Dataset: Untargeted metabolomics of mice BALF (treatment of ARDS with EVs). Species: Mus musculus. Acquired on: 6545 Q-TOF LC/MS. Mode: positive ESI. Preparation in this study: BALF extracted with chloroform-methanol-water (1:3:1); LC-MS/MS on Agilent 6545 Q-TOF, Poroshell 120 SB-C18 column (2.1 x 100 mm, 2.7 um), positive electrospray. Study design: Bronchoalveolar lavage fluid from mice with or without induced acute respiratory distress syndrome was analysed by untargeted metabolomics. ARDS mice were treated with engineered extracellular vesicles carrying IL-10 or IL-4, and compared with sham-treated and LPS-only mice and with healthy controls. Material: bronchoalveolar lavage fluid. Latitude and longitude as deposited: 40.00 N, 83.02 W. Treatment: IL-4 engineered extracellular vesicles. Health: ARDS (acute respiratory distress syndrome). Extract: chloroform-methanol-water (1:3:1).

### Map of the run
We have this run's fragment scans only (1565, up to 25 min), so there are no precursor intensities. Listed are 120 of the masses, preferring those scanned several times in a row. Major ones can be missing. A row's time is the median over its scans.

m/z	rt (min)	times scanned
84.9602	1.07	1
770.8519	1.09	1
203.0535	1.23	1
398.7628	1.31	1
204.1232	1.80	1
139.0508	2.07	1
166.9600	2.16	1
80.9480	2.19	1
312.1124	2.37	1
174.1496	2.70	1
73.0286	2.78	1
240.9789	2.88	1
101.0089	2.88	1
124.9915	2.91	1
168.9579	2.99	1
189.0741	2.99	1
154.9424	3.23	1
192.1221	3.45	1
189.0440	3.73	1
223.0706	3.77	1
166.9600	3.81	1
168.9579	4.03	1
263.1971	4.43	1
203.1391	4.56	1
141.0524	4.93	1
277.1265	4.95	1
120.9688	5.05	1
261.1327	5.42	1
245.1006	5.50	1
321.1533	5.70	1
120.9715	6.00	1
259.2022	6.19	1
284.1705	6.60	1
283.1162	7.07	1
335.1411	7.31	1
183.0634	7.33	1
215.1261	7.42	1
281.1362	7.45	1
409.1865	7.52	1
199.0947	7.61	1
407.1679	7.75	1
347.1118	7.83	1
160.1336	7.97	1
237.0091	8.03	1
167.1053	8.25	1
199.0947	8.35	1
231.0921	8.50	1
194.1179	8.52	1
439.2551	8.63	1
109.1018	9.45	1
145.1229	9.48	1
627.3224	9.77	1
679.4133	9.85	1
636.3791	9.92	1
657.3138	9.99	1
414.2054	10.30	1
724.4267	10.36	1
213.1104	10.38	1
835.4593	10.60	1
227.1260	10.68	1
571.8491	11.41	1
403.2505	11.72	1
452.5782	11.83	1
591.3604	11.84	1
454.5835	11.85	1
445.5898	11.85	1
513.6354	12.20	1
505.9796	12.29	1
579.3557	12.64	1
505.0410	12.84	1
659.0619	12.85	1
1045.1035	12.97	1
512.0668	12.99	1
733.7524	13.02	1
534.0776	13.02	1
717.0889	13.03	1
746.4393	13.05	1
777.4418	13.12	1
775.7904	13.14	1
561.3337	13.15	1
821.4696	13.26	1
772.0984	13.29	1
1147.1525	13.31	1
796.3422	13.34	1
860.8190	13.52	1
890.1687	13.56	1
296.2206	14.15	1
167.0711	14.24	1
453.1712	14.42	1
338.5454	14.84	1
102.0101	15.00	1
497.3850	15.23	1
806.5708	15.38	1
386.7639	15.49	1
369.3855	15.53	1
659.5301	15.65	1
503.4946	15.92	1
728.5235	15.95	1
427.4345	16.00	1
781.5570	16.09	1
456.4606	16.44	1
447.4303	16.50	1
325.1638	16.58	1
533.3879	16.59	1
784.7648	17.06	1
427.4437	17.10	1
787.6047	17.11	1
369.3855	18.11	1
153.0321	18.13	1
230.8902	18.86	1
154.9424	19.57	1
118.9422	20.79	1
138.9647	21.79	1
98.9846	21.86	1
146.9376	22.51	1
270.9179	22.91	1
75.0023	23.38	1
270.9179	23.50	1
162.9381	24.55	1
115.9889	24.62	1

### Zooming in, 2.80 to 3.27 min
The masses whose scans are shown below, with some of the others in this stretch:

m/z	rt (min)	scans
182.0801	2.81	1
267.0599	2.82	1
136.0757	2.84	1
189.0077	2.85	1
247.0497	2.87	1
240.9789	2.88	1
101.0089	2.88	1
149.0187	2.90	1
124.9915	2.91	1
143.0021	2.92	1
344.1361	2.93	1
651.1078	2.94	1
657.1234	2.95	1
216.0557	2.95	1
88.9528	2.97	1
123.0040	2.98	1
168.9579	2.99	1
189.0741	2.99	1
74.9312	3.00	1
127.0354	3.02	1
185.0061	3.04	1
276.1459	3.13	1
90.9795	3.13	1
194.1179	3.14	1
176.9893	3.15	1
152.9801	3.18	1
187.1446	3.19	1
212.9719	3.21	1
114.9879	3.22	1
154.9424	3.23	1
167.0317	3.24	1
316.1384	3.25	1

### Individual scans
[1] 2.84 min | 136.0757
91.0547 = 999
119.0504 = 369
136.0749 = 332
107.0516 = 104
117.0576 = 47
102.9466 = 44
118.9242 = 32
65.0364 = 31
Ion formula C8H10NO+; adduct and structure open. Class: Phenols. This scan alone may not settle the call.
Peak formulas, by exact mass: 91.0547 C7H7+ | 136.0749 C8H10NO+ precursor

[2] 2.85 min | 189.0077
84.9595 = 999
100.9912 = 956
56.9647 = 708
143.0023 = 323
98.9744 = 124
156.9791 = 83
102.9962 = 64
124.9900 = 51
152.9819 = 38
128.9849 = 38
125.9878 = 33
Reads as calcium adduct ion (CaC5H9O5+).

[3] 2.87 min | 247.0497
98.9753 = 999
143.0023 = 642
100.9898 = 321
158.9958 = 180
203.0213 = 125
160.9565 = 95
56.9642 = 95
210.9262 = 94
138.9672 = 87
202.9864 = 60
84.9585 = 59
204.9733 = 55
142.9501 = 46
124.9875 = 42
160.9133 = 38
Reads as calcium adduct ion (CaC9H14NO3Na+).

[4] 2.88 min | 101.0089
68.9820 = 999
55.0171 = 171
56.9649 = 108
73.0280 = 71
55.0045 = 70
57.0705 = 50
Likely inorganic or metal-containing ion.

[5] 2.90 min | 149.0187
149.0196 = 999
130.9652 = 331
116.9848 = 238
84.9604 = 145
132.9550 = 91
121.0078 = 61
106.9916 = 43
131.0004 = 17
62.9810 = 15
Likely inorganic or metal-containing ion.

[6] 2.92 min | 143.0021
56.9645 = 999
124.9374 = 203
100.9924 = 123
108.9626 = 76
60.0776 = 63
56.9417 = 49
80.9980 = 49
Likely inorganic or metal-containing ion.

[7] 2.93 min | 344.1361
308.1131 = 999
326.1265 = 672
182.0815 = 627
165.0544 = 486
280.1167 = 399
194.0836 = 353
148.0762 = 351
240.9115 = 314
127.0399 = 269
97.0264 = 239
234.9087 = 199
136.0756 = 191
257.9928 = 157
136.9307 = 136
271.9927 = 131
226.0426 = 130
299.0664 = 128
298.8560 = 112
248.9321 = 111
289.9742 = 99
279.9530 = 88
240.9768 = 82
Ion formula C15H22NO8+; adduct and structure open. This scan alone may not settle the call.
Peak formulas, by exact mass: 127.0399 C6H7O3+ | 136.0756 C8H10NO+ | 148.0762 C9H10NO+ | 165.0544 C9H9O3+ | 182.0815 C9H12NO3+ | 308.1131 C15H18NO6+

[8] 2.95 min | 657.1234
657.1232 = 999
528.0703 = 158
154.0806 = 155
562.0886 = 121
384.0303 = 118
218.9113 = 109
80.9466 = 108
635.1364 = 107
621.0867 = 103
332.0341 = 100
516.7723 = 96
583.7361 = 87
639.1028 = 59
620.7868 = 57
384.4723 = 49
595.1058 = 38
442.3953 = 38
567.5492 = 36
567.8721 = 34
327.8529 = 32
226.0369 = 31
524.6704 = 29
Ion formula probably C32H26NaO14+.

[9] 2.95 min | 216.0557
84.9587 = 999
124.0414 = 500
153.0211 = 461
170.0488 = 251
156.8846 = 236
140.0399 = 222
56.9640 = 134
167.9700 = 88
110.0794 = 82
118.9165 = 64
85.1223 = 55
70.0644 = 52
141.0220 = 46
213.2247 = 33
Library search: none. No confident formula. Precursor loses CH2O2 to 170.0488.

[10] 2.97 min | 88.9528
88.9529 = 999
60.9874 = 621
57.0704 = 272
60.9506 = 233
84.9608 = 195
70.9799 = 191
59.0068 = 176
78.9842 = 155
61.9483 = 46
Likely inorganic or metal-containing ion.

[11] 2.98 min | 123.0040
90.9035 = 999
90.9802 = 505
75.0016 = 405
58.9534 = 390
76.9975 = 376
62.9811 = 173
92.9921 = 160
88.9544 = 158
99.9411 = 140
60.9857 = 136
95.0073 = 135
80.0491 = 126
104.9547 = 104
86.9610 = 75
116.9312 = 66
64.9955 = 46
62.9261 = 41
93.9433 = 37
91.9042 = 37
Likely inorganic or metal-containing ion. This scan alone may not settle the call.

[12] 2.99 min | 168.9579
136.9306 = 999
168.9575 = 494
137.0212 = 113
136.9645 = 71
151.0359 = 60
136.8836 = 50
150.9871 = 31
Likely inorganic or metal-containing ion.

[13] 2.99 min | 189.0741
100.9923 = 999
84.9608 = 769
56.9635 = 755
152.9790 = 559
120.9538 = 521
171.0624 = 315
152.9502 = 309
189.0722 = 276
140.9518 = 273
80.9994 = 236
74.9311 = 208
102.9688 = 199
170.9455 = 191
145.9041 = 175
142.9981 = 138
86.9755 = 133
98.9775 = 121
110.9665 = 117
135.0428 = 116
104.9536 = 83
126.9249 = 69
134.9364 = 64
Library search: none. No confident formula. Precursor loses H2O to 171.0624, 3 H2O to 135.0428.

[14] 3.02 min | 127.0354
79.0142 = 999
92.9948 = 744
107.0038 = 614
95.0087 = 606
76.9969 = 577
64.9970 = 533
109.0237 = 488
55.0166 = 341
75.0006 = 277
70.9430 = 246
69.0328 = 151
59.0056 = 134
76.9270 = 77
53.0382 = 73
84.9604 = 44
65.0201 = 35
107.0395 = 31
Reads as magnesium adduct ion (MgC3H7N2O2+).

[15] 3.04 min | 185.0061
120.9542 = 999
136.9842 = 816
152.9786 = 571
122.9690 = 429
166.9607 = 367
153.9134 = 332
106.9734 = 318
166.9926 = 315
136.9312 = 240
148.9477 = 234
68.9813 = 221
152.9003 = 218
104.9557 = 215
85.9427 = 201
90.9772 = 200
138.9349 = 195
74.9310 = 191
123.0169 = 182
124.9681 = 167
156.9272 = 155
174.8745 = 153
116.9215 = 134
Likely inorganic or metal-containing ion.

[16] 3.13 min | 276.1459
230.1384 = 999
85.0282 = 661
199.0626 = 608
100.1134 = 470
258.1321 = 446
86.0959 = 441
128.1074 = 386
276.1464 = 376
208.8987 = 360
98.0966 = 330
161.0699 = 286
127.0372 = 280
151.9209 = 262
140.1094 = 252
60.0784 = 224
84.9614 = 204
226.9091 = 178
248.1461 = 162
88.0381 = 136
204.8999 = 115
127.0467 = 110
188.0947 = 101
Ion formula probably C12H22NO6+.

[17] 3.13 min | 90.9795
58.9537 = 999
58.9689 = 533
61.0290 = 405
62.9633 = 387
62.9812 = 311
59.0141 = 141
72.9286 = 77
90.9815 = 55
Likely inorganic or metal-containing ion.

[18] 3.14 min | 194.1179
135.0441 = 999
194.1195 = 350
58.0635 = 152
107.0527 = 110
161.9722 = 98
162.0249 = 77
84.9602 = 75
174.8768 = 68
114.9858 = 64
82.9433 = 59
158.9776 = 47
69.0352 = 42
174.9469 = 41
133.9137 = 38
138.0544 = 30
Ion formula C11H16NO2+; adduct and structure open. This scan alone may not settle the call.
Candidates for C11H16NO2 [M]+, with the chance of each: 0.47 (4-carboxyphenyl)methyl-trimethylazanium, C[N+](C)(C)Cc1ccc(C(=O)O)cc1 | 0.04 (3-carboxyphenyl)methyl-trimethylazanium, C[N+](C)(C)Cc1cccc(C(=O)O)c1 | 0.49 something else
Peak formulas, by exact mass: 135.0441 C8H7O2+ | 194.1195 C11H16NO2+ precursor

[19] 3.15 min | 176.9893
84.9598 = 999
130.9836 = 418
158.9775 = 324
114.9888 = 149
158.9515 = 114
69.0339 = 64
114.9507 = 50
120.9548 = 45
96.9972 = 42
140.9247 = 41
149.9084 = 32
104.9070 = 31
Likely inorganic or metal-containing ion.

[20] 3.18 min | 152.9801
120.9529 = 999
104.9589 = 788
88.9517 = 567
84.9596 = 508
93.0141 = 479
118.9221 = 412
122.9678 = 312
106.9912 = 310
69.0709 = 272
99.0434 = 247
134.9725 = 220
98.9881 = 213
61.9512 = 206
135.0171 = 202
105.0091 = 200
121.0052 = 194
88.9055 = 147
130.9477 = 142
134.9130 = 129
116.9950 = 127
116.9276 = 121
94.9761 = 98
Likely inorganic or metal-containing ion.

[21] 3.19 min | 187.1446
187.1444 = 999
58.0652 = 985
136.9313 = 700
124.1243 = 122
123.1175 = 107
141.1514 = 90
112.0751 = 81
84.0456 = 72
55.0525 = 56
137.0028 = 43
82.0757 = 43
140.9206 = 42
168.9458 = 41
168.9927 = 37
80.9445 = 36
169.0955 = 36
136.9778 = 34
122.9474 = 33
Tentatively 2,2,6,6-tetramethyl-4-nitropiperidine, CC1(C)CC([N+](=O)[O-])CC(C)(C)N1 (C9H18N2O2, [M+H]+). Class: Allyl-type 1,3-dipolar organic compounds.
Candidates for C9H18N2O2 [M+H]+, with the chance of each: 0.65 2,2,6,6-tetramethyl-4-nitropiperidine, CC1(C)CC([N+](=O)[O-])CC(C)(C)N1 | 0.04 (2,2,6,6-tetramethylpiperidin-4-yl) nitrite, CC1(C)CC(ON=O)CC(C)(C)N1 | 0.31 something else
Peak formulas, by exact mass: 58.0652 C3H8N+ | 112.0751 C6H10NO+ | 187.1444 C9H19N2O2+ precursor

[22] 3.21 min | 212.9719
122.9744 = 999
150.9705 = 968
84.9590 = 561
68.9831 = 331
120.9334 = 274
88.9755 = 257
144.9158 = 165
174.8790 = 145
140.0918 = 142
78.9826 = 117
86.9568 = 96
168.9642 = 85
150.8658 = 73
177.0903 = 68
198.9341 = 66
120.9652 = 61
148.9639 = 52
Likely inorganic or metal-containing ion.

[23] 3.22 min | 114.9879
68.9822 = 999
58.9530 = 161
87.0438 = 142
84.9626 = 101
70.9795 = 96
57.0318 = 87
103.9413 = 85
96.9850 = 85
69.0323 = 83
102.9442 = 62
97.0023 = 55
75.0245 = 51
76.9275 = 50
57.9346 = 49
Likely inorganic or metal-containing ion.

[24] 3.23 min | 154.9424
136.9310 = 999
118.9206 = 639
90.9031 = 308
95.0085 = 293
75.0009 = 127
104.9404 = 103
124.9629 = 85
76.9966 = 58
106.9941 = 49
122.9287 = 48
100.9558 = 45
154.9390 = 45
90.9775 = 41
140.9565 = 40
Likely inorganic or metal-containing ion.

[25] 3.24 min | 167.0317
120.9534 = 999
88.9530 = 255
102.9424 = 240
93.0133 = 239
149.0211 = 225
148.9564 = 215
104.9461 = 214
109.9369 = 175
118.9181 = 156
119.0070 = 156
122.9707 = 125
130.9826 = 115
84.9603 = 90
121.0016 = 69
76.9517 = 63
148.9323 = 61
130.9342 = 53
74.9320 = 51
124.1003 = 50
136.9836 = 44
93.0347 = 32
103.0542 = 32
Likely inorganic or metal-containing ion.

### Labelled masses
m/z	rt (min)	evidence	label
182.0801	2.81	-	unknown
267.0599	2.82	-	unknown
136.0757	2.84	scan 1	probably C8H10NO+
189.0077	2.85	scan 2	probably a calcium adduct ion
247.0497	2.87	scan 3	probably a calcium adduct ion
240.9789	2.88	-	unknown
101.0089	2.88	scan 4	probably an inorganic or metal-containing ion
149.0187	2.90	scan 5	probably an inorganic or metal-containing ion
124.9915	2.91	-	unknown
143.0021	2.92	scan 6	probably an inorganic or metal-containing ion
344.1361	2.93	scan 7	probably C15H22NO8+
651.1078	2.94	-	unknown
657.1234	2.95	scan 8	tentatively C32H26NaO14+
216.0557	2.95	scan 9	unknown
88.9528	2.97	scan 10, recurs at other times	probably an inorganic or metal-containing ion (perhaps background, or a peak's tail)
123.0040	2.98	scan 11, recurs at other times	probably an inorganic or metal-containing ion (perhaps background, or a peak's tail)
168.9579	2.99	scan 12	probably an inorganic or metal-containing ion
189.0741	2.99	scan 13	unknown
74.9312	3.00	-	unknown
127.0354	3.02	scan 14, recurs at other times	probably a magnesium adduct ion (perhaps background, or a peak's tail)
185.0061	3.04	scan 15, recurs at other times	probably an inorganic or metal-containing ion (perhaps background, or a peak's tail)
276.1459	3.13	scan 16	tentatively C12H22NO6+
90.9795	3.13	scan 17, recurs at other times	probably an inorganic or metal-containing ion (perhaps background, or a peak's tail)
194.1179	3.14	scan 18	probably C11H16NO2+
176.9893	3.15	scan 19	probably an inorganic or metal-containing ion
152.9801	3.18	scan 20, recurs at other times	probably an inorganic or metal-containing ion (perhaps background, or a peak's tail)
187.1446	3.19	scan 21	tentatively 2,2,6,6-tetramethyl-4-nitropiperidine, C9H18N2O2 [M+H]+, usually a lab contaminant
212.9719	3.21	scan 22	probably an inorganic or metal-containing ion
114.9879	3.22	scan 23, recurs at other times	probably an inorganic or metal-containing ion (perhaps background, or a peak's tail)
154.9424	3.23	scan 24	probably an inorganic or metal-containing ion
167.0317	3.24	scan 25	probably an inorganic or metal-containing ion
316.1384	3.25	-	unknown